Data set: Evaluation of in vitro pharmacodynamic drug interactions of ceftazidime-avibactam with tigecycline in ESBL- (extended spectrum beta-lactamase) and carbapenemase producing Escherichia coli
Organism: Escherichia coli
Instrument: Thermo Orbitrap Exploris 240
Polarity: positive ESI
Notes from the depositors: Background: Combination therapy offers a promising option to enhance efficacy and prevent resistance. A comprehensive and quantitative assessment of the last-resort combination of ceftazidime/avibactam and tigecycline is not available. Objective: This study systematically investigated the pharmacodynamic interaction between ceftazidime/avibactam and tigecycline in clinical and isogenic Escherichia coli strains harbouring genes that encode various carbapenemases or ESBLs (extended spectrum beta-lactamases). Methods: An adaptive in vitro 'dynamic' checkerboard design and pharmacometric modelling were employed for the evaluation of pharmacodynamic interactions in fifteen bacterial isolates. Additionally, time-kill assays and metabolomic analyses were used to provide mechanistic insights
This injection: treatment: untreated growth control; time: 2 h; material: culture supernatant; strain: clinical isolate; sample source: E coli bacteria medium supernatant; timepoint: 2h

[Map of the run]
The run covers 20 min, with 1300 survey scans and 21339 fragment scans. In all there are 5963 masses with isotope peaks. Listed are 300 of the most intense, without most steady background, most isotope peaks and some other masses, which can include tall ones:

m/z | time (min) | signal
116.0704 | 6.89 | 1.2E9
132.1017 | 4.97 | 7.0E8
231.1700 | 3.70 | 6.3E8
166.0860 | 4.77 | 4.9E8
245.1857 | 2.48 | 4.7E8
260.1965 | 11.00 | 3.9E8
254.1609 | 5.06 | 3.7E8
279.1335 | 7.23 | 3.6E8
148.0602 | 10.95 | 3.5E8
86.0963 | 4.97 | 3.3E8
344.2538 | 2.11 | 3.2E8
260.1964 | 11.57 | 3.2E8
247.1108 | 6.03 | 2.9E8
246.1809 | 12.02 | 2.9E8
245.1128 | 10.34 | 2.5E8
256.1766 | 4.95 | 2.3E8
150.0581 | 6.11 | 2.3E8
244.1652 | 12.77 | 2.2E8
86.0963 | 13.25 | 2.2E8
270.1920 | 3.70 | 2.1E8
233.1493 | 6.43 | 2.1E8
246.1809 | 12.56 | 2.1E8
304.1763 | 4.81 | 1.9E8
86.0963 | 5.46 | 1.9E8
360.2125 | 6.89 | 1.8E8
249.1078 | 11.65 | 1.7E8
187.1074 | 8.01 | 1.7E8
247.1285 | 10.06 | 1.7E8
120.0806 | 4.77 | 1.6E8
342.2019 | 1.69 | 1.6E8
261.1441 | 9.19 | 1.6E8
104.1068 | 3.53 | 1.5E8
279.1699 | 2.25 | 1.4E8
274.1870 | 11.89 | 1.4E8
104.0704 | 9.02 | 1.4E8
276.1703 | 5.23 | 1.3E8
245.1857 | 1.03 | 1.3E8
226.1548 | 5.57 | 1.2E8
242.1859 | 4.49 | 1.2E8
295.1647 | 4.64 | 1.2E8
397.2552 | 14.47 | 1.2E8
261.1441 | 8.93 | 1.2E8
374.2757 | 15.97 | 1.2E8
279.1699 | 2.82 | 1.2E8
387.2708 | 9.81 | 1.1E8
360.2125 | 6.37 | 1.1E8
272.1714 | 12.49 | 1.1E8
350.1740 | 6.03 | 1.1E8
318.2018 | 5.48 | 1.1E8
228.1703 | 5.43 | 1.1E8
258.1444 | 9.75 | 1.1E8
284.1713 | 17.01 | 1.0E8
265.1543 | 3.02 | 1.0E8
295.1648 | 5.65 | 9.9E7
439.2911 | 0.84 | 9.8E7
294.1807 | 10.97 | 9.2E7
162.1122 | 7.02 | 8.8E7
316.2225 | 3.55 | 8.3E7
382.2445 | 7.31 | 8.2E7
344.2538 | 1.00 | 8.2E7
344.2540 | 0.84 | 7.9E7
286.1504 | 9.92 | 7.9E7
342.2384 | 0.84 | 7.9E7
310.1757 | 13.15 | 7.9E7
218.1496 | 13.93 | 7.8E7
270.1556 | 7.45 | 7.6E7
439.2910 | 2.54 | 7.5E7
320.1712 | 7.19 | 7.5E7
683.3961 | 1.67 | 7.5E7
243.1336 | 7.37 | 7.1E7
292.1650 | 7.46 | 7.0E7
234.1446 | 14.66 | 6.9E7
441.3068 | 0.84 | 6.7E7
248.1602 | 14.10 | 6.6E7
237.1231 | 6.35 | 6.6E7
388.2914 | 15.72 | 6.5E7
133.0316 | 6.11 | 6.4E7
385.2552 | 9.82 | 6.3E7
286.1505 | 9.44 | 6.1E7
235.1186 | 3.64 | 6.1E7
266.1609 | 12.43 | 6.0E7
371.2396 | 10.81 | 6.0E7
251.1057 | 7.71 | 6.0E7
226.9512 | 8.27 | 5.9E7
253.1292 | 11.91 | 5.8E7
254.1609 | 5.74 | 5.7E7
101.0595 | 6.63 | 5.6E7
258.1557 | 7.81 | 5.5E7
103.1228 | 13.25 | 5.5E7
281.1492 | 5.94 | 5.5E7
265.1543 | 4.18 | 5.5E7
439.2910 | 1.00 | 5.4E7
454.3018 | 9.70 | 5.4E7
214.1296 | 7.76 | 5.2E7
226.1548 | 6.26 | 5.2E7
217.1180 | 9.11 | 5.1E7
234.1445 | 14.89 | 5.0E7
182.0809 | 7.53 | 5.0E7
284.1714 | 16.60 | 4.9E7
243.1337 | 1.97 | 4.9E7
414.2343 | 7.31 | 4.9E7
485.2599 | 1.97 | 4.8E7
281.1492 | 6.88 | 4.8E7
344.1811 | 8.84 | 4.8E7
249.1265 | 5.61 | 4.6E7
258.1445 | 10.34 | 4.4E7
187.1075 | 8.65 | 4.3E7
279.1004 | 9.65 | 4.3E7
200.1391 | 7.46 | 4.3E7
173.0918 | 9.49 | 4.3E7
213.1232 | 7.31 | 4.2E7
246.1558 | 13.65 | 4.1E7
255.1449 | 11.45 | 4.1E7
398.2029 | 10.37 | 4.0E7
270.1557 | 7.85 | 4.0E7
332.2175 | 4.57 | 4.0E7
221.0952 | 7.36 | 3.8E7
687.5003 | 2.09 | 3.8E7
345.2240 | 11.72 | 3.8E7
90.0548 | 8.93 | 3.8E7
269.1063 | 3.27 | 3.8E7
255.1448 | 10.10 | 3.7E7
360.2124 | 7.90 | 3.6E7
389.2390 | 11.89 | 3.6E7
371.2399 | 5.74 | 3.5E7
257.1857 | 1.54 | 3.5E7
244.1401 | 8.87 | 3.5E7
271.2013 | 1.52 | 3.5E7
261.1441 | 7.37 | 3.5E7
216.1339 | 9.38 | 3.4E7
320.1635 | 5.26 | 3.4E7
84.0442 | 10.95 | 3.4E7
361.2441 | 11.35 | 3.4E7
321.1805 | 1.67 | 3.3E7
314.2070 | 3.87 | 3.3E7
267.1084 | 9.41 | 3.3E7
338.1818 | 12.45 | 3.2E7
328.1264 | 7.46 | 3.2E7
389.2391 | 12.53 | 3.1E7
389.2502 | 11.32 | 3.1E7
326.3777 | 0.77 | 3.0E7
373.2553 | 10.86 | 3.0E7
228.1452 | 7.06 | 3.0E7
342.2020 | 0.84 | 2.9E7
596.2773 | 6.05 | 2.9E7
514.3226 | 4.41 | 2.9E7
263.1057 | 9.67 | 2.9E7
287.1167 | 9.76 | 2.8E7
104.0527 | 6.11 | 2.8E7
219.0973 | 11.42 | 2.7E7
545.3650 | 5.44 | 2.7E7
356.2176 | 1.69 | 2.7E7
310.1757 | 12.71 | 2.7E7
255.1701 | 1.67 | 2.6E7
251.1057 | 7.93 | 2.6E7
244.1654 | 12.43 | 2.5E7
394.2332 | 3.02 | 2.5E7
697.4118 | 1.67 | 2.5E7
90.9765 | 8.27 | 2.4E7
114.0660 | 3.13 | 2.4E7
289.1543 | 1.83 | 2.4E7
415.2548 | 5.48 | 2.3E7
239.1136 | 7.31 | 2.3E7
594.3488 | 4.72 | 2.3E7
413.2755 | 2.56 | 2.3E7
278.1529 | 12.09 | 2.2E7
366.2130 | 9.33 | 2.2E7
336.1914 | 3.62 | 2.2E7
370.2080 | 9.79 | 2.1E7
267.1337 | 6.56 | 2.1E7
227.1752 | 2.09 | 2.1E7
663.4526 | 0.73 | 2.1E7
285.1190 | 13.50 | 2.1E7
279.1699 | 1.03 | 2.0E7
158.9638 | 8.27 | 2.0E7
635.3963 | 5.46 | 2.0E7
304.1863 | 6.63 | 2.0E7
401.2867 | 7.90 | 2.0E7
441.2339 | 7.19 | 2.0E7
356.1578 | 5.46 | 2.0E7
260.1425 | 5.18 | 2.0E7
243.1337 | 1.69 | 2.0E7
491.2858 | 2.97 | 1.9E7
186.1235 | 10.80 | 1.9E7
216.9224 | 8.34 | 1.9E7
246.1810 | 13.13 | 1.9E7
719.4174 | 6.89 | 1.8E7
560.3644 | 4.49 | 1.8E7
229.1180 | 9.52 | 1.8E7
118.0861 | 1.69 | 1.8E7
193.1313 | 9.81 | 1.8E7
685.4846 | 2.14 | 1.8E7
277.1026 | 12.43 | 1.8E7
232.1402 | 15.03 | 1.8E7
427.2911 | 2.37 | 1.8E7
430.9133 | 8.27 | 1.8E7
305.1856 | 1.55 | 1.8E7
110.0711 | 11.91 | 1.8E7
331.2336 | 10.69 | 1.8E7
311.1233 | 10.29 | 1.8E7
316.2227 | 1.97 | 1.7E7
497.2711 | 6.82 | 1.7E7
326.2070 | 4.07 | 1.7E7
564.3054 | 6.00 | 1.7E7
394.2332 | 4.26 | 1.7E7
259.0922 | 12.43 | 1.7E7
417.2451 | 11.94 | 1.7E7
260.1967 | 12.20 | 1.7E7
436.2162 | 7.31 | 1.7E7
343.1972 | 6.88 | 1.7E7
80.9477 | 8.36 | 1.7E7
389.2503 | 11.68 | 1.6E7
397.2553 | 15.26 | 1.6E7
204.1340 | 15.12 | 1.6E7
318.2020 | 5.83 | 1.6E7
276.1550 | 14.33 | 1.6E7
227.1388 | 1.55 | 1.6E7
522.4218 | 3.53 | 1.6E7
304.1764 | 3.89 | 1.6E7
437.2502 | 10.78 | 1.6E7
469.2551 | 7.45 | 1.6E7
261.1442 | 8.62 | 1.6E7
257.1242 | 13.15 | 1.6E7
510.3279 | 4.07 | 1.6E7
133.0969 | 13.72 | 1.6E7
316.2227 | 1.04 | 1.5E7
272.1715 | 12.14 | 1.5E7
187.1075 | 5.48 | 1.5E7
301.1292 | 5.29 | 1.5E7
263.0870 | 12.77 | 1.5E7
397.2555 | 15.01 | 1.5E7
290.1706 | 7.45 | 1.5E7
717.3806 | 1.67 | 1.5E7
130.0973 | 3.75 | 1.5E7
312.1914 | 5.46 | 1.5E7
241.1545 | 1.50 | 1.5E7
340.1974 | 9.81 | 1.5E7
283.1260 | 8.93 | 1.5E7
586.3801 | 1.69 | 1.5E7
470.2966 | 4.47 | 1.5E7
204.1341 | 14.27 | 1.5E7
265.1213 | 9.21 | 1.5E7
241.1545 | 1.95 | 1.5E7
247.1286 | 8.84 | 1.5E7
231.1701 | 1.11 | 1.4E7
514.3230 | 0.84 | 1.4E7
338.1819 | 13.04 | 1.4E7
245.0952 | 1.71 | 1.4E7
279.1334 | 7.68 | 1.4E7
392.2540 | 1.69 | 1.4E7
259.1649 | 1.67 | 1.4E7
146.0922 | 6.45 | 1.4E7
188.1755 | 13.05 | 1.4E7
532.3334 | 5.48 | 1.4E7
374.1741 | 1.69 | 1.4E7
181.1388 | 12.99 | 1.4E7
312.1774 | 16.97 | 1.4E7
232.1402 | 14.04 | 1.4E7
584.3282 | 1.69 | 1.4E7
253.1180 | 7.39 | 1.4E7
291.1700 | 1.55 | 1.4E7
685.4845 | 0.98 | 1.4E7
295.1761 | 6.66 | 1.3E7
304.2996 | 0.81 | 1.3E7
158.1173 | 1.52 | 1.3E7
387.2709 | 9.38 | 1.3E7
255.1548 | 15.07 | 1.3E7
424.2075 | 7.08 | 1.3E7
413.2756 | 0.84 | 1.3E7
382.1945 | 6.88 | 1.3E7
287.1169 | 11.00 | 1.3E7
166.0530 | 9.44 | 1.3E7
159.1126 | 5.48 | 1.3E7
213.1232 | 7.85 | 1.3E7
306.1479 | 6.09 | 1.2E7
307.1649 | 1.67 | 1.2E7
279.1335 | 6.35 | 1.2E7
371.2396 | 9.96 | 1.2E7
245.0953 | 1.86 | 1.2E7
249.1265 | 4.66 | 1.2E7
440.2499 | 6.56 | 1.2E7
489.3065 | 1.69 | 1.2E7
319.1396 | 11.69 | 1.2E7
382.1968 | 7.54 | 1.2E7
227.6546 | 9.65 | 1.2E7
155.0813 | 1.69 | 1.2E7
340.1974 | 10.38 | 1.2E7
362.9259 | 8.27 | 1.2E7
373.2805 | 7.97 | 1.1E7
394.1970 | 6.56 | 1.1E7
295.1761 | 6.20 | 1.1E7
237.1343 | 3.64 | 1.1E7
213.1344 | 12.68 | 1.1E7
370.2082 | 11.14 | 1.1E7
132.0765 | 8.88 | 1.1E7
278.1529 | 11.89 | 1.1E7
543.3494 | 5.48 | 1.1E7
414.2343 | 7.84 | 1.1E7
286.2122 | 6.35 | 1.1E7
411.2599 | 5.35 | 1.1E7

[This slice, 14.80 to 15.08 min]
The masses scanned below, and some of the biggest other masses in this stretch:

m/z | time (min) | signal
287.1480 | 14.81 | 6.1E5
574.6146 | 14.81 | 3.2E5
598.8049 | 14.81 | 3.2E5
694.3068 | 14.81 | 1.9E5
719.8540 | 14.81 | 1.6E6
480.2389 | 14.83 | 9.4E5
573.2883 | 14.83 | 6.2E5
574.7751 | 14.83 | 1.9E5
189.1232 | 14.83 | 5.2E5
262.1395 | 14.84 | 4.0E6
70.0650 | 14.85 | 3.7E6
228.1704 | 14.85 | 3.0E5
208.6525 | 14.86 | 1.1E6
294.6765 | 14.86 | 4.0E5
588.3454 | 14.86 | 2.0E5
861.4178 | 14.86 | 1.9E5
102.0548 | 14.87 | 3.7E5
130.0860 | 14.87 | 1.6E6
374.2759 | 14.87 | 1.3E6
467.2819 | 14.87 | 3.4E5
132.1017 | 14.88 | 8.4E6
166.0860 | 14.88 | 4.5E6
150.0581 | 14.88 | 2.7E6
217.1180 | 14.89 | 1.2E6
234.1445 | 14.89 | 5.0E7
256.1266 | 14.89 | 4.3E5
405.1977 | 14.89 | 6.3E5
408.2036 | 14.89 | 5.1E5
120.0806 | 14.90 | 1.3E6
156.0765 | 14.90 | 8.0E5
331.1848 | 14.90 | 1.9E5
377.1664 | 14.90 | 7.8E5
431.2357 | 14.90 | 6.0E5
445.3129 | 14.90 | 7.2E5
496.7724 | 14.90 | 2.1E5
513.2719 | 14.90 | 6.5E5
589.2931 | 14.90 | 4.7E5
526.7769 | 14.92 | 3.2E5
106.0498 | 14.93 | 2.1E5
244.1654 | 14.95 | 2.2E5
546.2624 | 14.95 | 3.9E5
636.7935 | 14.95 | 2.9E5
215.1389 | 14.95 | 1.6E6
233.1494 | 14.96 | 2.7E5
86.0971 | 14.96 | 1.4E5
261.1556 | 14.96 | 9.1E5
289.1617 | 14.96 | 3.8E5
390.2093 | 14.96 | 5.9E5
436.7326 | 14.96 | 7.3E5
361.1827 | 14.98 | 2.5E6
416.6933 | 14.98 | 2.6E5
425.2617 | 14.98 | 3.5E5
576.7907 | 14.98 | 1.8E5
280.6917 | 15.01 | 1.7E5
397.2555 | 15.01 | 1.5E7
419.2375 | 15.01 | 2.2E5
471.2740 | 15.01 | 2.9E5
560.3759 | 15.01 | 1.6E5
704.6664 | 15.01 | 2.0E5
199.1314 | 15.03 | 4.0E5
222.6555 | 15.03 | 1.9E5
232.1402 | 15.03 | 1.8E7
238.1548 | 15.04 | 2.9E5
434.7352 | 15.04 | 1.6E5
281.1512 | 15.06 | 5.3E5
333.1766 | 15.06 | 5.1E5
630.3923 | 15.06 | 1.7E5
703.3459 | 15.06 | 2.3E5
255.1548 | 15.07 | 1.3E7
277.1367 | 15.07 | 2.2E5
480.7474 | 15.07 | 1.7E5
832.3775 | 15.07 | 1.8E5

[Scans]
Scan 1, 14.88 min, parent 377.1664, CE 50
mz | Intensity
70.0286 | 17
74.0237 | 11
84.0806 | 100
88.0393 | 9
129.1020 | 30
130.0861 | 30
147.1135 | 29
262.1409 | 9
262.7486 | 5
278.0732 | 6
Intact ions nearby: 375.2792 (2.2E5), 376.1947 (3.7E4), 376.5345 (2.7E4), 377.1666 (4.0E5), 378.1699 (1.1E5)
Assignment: Tentatively Lys-Asp-Asp, NCCCCC(N)C(=O)NC(CC(=O)O)C(=O)NC(CC(=O)O)C(=O)O or a related isomer (C14H24N4O8, [M+H]+).
Annotated peaks:
  m/z 147.1135 C6H15N2O2+
  m/z 130.0861 C6H12NO2+
  m/z 129.1020 C6H13N2O+
  m/z 88.0393 C3H6NO2+
  m/z 84.0806 C5H10N+
  m/z 74.0237 C2H4NO2+
  m/z 70.0286 C3H4NO+

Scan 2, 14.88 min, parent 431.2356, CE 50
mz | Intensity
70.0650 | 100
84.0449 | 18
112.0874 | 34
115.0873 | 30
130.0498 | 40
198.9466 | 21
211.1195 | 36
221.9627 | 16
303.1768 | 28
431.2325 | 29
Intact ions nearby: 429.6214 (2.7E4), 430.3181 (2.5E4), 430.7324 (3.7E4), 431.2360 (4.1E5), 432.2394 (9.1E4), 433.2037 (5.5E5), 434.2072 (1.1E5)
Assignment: Ion C16H31N8O6+, likely [M+H]+ of C16H30N8O6; structure open.
Annotated peaks:
  m/z 431.2325 precursor
  m/z 303.1768 C11H23N6O4+
  m/z 211.1195 C9H15N4O2+
  m/z 130.0498 C5H8NO3+
  m/z 115.0873 C5H11N2O+
  m/z 112.0874 C5H10N3+
  m/z 84.0449 C4H6NO+
  m/z 70.0650 C4H8N+

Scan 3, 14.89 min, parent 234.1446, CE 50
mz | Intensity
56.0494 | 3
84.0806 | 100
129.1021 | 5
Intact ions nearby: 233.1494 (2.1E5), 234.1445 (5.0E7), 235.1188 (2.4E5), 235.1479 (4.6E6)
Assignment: Ion C9H20N3O4+, likely [M+H]+ of C9H19N3O4; structure open.
Structure candidates for C9H19N3O4 [M+H]+, most likely first:
  Seryl-lysine, NCCCCC(NC(=O)C(N)CO)C(=O)O (0.33)
  Lysyl-serine, NCCCCC(N)C(=O)NC(CO)C(=O)O (0.05)
  none of these (0.62)
Annotated peaks:
  m/z 129.1021 C6H13N2O+
  m/z 84.0806 C5H10N+

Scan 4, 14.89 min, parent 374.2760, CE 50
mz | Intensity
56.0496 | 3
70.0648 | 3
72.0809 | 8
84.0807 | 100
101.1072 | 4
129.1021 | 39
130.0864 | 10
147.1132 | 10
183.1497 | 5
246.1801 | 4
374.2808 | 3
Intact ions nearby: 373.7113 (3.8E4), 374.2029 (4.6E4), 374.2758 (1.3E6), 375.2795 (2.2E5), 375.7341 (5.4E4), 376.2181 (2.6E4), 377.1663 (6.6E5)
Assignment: Tentatively lysylvalyllysine, CC(C)C(NC(=O)C(N)CCCCN)C(=O)NC(CCCCN)C(=O)O or a related isomer (C17H35N5O4, [M+H]+). Likely class: Polypeptides.
Structure candidates for C17H35N5O4 [M+H]+, most likely first:
  lysylvalyllysine, CC(C)C(NC(=O)C(N)CCCCN)C(=O)NC(CCCCN)C(=O)O (0.38)
  none of these (0.62)
Annotated peaks:
  m/z 246.1801 C11H24N3O3+
  m/z 183.1497 C10H19N2O+
  m/z 147.1132 C6H15N2O2+
  m/z 130.0864 C6H12NO2+
  m/z 129.1021 C6H13N2O+
  m/z 84.0807 C5H10N+
  m/z 72.0809 C4H10N+

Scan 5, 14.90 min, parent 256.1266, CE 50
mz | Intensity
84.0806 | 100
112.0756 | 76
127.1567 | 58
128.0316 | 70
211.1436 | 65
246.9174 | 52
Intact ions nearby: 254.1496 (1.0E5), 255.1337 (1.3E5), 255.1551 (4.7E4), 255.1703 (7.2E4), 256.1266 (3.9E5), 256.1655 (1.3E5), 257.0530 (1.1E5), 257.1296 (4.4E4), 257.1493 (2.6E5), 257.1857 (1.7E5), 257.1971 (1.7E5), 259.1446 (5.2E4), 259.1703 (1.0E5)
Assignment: Elutes with scan 3, and together they fit one molecule, C9H19N3O4, as [M+H]+ there and [M+Na]+ here. Tentatively Lysyl-serine, NCCCCC(N)C(=O)NC(CO)C(=O)O or a related isomer (C9H19N3O4, [M+Na]+).
Annotated peaks:
  m/z 128.0316 C3H7NNaO3+
  m/z 112.0756 C6H10NO+
  m/z 84.0806 C5H10N+

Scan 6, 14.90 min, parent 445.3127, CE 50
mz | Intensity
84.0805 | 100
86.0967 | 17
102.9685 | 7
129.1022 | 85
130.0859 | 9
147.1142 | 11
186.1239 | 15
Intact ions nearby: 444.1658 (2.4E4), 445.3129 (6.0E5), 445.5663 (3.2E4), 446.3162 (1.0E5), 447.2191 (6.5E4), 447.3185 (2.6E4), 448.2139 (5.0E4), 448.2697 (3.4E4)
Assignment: Ion C20H41N6O5+, likely [M+H]+ of C20H40N6O5; structure open. Likely class: Polypeptides.
Structure candidates for C20H40N6O5 [M+H]+, most likely first:
  CC(C)CC(NC(=O)CNC(=O)C(N)CCCCN)C(=O)NC(CCCCN)C(=O)O (in silico) (0.06)
  CC(C)CC(NC(=O)C(CCCCN)NC(=O)CN)C(=O)NC(CCCCN)C(=O)O (in silico) (0.05)
  none of these (0.89)
Annotated peaks:
  m/z 186.1239 C8H16N3O2+
  m/z 130.0859 C6H12NO2+
  m/z 129.1022 C6H13N2O+
  m/z 86.0967 C5H12N+
  m/z 84.0805 C5H10N+

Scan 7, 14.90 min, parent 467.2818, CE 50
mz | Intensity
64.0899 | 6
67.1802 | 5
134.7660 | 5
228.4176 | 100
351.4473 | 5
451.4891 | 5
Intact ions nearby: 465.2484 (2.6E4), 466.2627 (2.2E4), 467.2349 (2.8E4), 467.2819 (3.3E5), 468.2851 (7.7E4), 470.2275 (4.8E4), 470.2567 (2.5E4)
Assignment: Best ion formula, uncertain: C18H39N6O8+. This ion alone may not settle the call. Much of the strong signal is not assigned to this ion.

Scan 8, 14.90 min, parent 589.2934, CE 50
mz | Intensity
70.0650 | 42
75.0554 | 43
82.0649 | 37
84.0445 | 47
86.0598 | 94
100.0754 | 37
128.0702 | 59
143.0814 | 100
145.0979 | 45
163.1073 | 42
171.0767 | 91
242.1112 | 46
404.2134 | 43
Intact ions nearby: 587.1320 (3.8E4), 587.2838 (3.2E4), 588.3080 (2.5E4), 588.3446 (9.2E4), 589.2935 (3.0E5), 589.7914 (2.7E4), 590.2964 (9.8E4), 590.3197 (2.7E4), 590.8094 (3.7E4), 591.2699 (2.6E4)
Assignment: Best ion formula, uncertain: C23H41N8O10+.
Annotated peaks:
  m/z 404.2134 C16H30N5O7+
  m/z 171.0767 C7H11N2O3+
  m/z 163.1073 C6H15N2O3+
  m/z 145.0979 C6H13N2O2+
  m/z 143.0814 C6H11N2O2+
  m/z 128.0702 C6H10NO2+
  m/z 100.0754 C5H10NO+
  m/z 86.0598 C4H8NO+
  m/z 84.0445 C4H6NO+
  m/z 82.0649 C5H8N+
  m/z 75.0554 C2H7N2O+
  m/z 70.0650 C4H8N+

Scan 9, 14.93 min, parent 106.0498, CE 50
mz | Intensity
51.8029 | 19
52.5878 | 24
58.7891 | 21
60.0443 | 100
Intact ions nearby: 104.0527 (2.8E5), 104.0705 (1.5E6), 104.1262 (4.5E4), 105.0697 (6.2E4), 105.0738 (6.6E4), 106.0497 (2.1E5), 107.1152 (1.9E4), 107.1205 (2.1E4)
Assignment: Ion C3H8NO3+, likely [M+H]+ of C3H7NO3; structure open. A better scan would help confirm this.
Structure candidates for C3H7NO3 [M+H]+, most likely first:
  SERINE, NC(CO)C(=O)O (0.31)
  none of these (0.69)
Annotated peaks:
  m/z 60.0443 C2H6NO+

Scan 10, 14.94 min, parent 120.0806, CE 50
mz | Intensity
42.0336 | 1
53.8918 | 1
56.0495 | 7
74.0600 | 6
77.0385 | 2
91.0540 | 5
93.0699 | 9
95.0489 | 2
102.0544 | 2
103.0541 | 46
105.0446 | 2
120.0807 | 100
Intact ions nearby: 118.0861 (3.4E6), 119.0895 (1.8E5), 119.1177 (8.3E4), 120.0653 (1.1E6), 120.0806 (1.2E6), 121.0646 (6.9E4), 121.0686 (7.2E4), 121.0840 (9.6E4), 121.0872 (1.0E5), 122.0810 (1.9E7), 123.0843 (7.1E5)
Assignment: Ion formula C8H10N+; adduct and structure open. May be an in-source fragment.
Annotated peaks:
  m/z 120.0807 precursor
  m/z 103.0541 C8H7+
  m/z 93.0699 C7H9+
  m/z 91.0540 C7H7+
  m/z 56.0495 C3H6N+

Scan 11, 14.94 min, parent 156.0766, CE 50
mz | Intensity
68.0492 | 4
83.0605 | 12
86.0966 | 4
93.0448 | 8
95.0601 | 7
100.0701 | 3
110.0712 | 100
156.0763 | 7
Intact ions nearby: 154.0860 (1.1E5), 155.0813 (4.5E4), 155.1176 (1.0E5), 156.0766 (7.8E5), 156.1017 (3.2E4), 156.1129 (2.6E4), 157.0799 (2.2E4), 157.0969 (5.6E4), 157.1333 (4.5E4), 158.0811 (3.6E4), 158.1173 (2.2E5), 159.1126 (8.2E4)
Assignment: Putatively histidine (C6H9N3O2, [M+H]+): NC(Cc1cnc[nH]1)C(=O)O.
Annotated peaks:
  m/z 156.0763 precursor
  m/z 110.0712 C5H8N3+ histidine immonium
  m/z 95.0601 C5H7N2+
  m/z 93.0448 C5H5N2+
  m/z 83.0605 C4H7N2+ (piece *Cc1cnc[nH]1)
  m/z 68.0492 C4H6N+

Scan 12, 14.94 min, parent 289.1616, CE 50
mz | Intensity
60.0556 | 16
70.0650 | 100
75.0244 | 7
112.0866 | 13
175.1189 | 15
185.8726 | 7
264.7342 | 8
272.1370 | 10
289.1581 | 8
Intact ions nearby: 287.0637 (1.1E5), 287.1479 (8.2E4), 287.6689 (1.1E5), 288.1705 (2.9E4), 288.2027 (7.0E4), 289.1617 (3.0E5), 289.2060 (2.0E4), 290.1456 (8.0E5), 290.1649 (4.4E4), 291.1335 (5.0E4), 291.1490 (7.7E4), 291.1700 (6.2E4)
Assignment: Ion C10H21N6O4+, likely [M+H]+ of C10H20N6O4; structure open.
Annotated peaks:
  m/z 175.1189 C6H15N4O2+
  m/z 112.0866 C5H10N3+
  m/z 70.0650 C4H8N+

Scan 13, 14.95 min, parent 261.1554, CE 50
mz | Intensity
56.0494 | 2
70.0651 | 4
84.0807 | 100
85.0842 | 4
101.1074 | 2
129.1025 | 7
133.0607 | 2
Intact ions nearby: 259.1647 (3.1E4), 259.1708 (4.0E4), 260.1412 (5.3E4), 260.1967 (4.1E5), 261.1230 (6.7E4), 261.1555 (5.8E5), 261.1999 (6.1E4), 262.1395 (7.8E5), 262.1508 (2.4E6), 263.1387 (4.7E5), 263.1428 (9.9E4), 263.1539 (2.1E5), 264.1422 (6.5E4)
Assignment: Ion C10H21N4O4+, likely [M+H]+ of C10H20N4O4; structure open.
Annotated peaks:
  m/z 129.1025 C6H13N2O+
  m/z 84.0807 C5H10N+
  m/z 70.0651 C4H8N+

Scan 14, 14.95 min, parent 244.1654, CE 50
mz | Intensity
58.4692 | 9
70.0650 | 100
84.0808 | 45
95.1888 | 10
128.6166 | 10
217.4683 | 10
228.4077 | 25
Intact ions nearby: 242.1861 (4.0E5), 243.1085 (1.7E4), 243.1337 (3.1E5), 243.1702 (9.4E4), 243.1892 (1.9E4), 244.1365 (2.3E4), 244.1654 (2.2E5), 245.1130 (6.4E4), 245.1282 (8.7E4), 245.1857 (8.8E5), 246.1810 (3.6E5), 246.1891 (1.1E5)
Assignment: Best ion formula, uncertain: C11H22N3O3+. Likely class: Carboxylic acids and derivatives.
Structure candidates for C11H21N3O3 [M+H]+, most likely first:
  prolyllysine, NCCCCC(NC(=O)C1CCCN1)C(=O)O (0.10)
  none of these (0.90)
Annotated peaks:
  m/z 84.0808 C5H10N+
  m/z 70.0650 C4H8N+

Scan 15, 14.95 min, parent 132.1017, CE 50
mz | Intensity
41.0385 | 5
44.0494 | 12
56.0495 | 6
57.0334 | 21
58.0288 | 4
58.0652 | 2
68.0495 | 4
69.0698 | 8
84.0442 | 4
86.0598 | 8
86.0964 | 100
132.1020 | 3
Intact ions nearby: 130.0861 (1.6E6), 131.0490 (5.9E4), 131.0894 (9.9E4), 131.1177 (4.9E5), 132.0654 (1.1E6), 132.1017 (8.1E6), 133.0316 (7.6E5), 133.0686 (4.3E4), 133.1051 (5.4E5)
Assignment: C6H13NO2, [M+H]+: Leucine or an isomer (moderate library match). CC(C)CC(N)C(=O)O Alternative with the same formula: Norleucine (CCCCC(N)C(=O)O).
Annotated peaks:
  m/z 132.1020 precursor
  m/z 86.0964 C5H12N+
  m/z 69.0698 C5H9+
  m/z 44.0494 C2H6N+
  m/z 41.0385 C3H5+

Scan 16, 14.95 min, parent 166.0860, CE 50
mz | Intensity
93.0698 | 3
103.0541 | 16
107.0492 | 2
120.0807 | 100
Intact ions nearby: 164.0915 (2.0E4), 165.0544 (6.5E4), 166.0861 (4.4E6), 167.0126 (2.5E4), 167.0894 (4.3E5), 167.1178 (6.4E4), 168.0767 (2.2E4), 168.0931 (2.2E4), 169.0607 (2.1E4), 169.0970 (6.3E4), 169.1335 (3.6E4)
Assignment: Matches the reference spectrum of Phenylalanine. Formula C9H11NO2, ion [M+H]+, structure NC(Cc1ccccc1)C(=O)O. A positional isomer or stereoisomer could give the same spectrum.
Annotated peaks:
  m/z 120.0807 C8H10N+
  m/z 107.0492 C7H7O+
  m/z 103.0541 C8H7+
  m/z 93.0698 C7H9+

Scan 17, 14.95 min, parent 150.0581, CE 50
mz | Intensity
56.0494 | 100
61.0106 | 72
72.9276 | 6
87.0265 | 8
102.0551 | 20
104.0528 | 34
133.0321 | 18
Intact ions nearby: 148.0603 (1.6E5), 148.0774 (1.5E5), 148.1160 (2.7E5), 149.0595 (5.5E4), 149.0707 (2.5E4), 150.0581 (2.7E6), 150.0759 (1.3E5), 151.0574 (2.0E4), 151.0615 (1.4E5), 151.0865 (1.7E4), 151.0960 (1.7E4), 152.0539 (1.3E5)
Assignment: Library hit: Methionine; C5H11NO2S; [M+H]+; CSCCC(N)C(=O)O.
Annotated peaks:
  m/z 133.0321 C5H9O2S+
  m/z 104.0528 C4H10NS+
  m/z 102.0551 C4H8NO2+
  m/z 61.0106 C2H5S+
  m/z 56.0494 C3H6N+

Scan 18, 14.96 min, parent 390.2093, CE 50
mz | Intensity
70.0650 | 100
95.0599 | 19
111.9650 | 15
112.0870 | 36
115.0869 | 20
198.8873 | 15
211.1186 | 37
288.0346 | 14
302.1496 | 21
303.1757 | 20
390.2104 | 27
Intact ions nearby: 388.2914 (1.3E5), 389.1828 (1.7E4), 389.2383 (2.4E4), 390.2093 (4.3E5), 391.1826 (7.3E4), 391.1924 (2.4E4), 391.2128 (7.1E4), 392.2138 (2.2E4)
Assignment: Ion C14H28N7O6+, likely [M+H]+ of C14H27N7O6; structure open.
Annotated peaks:
  m/z 390.2104 precursor
  m/z 211.1186 C9H15N4O2+
  m/z 115.0869 C5H11N2O+
  m/z 112.0870 C5H10N3+
  m/z 95.0599 C5H7N2+
  m/z 70.0650 C4H8N+

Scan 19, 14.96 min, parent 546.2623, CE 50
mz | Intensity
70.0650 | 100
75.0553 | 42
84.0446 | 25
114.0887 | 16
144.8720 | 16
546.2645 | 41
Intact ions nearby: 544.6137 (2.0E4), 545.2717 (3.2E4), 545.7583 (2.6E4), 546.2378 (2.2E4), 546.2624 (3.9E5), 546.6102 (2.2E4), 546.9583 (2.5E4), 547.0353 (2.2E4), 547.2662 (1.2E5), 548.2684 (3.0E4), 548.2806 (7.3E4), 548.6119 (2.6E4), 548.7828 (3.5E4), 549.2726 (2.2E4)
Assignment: Best ion formula, uncertain: C20H36N9O9+.
Annotated peaks:
  m/z 546.2645 precursor
  m/z 84.0446 C4H6NO+
  m/z 75.0553 C2H7N2O+
  m/z 70.0650 C4H8N+

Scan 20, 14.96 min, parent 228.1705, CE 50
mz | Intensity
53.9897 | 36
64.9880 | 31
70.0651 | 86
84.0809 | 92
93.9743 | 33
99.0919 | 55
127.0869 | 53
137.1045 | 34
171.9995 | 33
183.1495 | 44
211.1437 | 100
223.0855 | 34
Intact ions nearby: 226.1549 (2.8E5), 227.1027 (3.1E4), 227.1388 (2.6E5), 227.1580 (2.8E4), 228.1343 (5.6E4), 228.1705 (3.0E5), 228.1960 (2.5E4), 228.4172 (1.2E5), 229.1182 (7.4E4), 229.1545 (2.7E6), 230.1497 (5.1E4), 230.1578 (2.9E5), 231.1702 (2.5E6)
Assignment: Ion formula C11H22N3O2+; adduct and structure open.
Annotated peaks:
  m/z 211.1437 C11H19N2O2+
  m/z 183.1495 C10H19N2O+
  m/z 127.0869 C6H11N2O+
  m/z 99.0919 C5H11N2+
  m/z 84.0809 C5H10N+
  m/z 70.0651 C4H8N+

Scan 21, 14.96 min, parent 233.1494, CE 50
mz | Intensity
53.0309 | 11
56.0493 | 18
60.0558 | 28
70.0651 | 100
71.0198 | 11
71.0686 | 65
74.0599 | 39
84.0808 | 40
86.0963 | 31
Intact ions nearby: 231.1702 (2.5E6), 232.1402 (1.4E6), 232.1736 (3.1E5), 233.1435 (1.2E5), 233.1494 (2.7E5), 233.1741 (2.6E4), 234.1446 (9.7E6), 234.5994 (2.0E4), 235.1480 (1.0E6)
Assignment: Ion C10H21N2O4+, likely [M+H]+ of C10H20N2O4; structure open.
Annotated peaks:
  m/z 86.0963 C5H12N+
  m/z 84.0808 C5H10N+
  m/z 74.0599 C3H8NO+
  m/z 70.0651 C4H8N+
  m/z 56.0493 C3H6N+

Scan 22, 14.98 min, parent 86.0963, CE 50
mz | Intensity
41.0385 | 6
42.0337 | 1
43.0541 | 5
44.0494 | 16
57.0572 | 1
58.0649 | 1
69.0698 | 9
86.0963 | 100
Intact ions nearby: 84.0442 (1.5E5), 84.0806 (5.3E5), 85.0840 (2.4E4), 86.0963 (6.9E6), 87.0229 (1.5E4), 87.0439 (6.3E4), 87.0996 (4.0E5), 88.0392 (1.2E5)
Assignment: Ion formula C5H12N+; adduct and structure open. May be an in-source fragment.
Annotated peaks:
  m/z 86.0963 precursor
  m/z 69.0698 C5H9+
  m/z 58.0649 C3H8N+
  m/z 44.0494 C2H6N+
  m/z 43.0541 C3H7+
  m/z 41.0385 C3H5+

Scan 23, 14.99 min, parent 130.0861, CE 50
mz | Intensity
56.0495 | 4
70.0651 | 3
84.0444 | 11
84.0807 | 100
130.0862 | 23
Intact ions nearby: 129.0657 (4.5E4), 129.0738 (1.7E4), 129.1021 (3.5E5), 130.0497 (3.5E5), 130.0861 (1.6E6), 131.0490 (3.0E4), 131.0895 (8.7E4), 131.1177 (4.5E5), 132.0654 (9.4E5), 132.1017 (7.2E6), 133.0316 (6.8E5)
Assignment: Ion formula C6H12NO2+; adduct and structure open. May be an in-source fragment.
Annotated peaks:
  m/z 130.0862 precursor
  m/z 84.0807 C5H10N+
  m/z 84.0444 C4H6NO+

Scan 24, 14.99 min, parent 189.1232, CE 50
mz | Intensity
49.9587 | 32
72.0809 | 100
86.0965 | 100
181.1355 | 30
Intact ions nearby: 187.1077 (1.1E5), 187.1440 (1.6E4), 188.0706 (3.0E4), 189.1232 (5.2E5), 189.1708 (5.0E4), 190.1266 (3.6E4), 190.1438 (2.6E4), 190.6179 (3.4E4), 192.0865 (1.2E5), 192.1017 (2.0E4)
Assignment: Ion formula C8H17N2O3+; adduct and structure open. May be an in-source fragment.
Annotated peaks:
  m/z 86.0965 C5H12N+
  m/z 72.0809 C4H10N+

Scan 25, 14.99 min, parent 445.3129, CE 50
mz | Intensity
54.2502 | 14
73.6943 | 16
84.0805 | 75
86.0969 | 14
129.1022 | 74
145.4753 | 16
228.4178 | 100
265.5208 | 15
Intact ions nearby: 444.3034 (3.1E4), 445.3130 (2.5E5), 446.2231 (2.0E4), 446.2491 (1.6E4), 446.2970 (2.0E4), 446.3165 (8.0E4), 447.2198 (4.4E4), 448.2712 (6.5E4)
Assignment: Ion C20H41N6O5+, likely [M+H]+ of C20H40N6O5; structure open.
Annotated peaks:
  m/z 129.1022 C6H13N2O+
  m/z 86.0969 C5H12N+
  m/z 84.0805 C5H10N+

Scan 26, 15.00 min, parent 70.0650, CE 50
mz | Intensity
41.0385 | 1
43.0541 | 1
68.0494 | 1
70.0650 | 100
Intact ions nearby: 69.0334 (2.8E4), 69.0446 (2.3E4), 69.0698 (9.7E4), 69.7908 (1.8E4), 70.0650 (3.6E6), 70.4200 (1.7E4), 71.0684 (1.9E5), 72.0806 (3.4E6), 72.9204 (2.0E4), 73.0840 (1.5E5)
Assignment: Ion formula C4H8N+; adduct and structure open. May be an in-source fragment.
Annotated peaks:
  m/z 70.0650 precursor
  m/z 43.0541 C3H7+
  m/z 41.0385 C3H5+

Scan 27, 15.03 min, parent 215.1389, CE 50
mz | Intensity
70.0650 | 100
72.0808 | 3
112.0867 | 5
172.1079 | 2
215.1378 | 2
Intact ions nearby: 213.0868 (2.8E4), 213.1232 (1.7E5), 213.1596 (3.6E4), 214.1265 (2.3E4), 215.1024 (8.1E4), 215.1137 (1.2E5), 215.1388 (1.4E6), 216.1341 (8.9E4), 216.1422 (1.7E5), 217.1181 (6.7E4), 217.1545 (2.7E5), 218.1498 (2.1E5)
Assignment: Likely H-Pro-Val-OH, CC(C)C(NC(=O)C1CCCN1)C(=O)O or a close isomer (C10H18N2O3, [M+H]+). Likely class: Carboxylic acids and derivatives.
Annotated peaks:
  m/z 215.1378 precursor
  m/z 70.0650 C4H8N+

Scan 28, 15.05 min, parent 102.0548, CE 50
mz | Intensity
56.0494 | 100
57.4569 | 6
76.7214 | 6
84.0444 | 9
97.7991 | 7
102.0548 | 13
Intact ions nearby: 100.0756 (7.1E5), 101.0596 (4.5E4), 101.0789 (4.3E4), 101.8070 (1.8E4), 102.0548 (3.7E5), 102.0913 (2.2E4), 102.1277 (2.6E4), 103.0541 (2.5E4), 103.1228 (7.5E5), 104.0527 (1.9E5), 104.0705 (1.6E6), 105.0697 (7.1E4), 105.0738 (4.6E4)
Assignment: Ion formula C4H8NO2+; adduct and structure open. May be an in-source fragment.
Annotated peaks:
  m/z 102.0548 precursor
  m/z 84.0444 C4H6NO+
  m/z 56.0494 C3H6N+

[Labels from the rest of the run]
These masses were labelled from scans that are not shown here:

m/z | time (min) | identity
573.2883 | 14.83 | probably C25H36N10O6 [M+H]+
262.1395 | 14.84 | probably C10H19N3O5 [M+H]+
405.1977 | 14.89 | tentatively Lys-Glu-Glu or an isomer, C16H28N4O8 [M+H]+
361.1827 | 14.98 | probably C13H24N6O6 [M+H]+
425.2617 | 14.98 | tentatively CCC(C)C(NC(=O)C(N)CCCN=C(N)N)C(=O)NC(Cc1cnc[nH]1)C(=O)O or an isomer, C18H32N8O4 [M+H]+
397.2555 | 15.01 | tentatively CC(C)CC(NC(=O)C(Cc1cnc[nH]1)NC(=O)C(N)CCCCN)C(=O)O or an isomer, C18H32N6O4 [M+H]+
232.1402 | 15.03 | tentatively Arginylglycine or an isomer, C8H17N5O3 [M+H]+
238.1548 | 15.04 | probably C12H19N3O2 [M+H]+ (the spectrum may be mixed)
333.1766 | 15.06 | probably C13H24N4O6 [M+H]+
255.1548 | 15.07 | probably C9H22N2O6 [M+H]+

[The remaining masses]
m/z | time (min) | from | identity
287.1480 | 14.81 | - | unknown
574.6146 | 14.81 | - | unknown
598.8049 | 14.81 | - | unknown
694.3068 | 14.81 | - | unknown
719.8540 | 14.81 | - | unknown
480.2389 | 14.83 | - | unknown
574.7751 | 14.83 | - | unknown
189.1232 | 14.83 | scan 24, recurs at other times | C8H17N2O3+ (perhaps background, or a peak's tail)
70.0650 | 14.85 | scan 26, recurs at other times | C4H8N+ (perhaps background, or a peak's tail)
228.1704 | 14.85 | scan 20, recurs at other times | C11H22N3O2+ (perhaps background, or a peak's tail)
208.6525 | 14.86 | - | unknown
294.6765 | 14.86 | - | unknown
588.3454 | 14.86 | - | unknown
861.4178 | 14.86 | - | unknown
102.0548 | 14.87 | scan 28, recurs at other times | C4H8NO2+ (perhaps background, or a peak's tail)
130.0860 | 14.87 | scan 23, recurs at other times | C6H12NO2+ (perhaps background, or a peak's tail)
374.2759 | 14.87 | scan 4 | tentatively lysylvalyllysine or an isomer, C17H35N5O4 [M+H]+
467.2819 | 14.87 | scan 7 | tentatively C18H39N6O8+ (the spectrum may be mixed)
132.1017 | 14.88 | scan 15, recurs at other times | tentatively Leucine or an isomer, C6H13NO2 [M+H]+ (perhaps background, or a peak's tail)
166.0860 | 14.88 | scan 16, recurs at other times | putatively Phenylalanine, C9H11NO2 [M+H]+ (perhaps background, or a peak's tail)
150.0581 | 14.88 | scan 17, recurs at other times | putatively Methionine, C5H11NO2S [M+H]+ (perhaps background, or a peak's tail)
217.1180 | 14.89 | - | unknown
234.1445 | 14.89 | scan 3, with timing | probably [M+H]+ of the molecule that gives 256.1266 (tentatively Lysyl-serine or an isomer)
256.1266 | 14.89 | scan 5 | tentatively Lysyl-serine or an isomer, C9H19N3O4 [M+Na]+
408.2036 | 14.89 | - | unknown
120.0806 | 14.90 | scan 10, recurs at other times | C8H10N+ (perhaps background, or a peak's tail)
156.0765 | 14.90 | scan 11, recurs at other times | putatively histidine, C6H9N3O2 [M+H]+ (perhaps background, or a peak's tail)
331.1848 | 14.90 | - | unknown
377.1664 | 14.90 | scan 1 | tentatively Lys-Asp-Asp or an isomer, C14H24N4O8 [M+H]+
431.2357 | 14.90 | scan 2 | probably C16H30N8O6 [M+H]+
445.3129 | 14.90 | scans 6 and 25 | probably C20H40N6O5 [M+H]+
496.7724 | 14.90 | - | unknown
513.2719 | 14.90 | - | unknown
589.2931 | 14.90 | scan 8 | tentatively C23H41N8O10+
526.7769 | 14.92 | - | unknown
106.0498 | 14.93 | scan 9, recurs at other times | probably C3H7NO3 [M+H]+ (perhaps background, or a peak's tail)
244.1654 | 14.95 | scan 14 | tentatively C11H22N3O3+
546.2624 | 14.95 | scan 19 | tentatively C20H36N9O9+
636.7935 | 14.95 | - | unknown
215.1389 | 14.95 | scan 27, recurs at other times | likely H-Pro-Val-OH or an isomer, C10H18N2O3 [M+H]+ (perhaps background, or a peak's tail)
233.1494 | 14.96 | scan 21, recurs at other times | probably C10H20N2O4 [M+H]+ (perhaps background, or a peak's tail)
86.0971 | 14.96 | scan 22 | C5H12N+
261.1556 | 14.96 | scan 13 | probably C10H20N4O4 [M+H]+
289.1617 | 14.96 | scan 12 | probably C10H20N6O4 [M+H]+
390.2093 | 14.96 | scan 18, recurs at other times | probably C14H27N7O6 [M+H]+ (perhaps background, or a peak's tail)
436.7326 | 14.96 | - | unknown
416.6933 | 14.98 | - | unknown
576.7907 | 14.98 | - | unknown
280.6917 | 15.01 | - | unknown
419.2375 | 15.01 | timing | probably [M+Na]+ of the molecule that gives 397.2555 (C18H32N6O4)
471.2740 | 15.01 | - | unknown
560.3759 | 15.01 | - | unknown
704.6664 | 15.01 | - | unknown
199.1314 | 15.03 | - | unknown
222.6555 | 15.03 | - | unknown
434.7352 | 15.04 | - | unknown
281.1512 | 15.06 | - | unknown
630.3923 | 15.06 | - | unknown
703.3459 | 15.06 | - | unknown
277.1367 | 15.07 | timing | probably [M+Na]+ of the molecule that gives 255.1548 (C9H22N2O6)
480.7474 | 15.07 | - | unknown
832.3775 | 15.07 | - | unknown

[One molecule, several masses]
- At 14.89 min, 2 masses probably come from one molecule, tentatively Lysyl-serine or an isomer (C9H19N3O4): 256.1266 [M+Na]+ and 234.1445 [M+H]+.
- At 15.01 min, 2 masses probably come from one molecule, tentatively CC(C)CC(NC(=O)C(Cc1cnc[nH]1)NC(=O)C(N)CCCCN)C(=O)O or an isomer (C18H32N6O4): 397.2555 [M+H]+ and 419.2375 [M+Na]+.
- At 15.07 min, 2 masses probably come from one molecule, C9H22N2O6: 255.1548 [M+H]+ and 277.1367 [M+Na]+.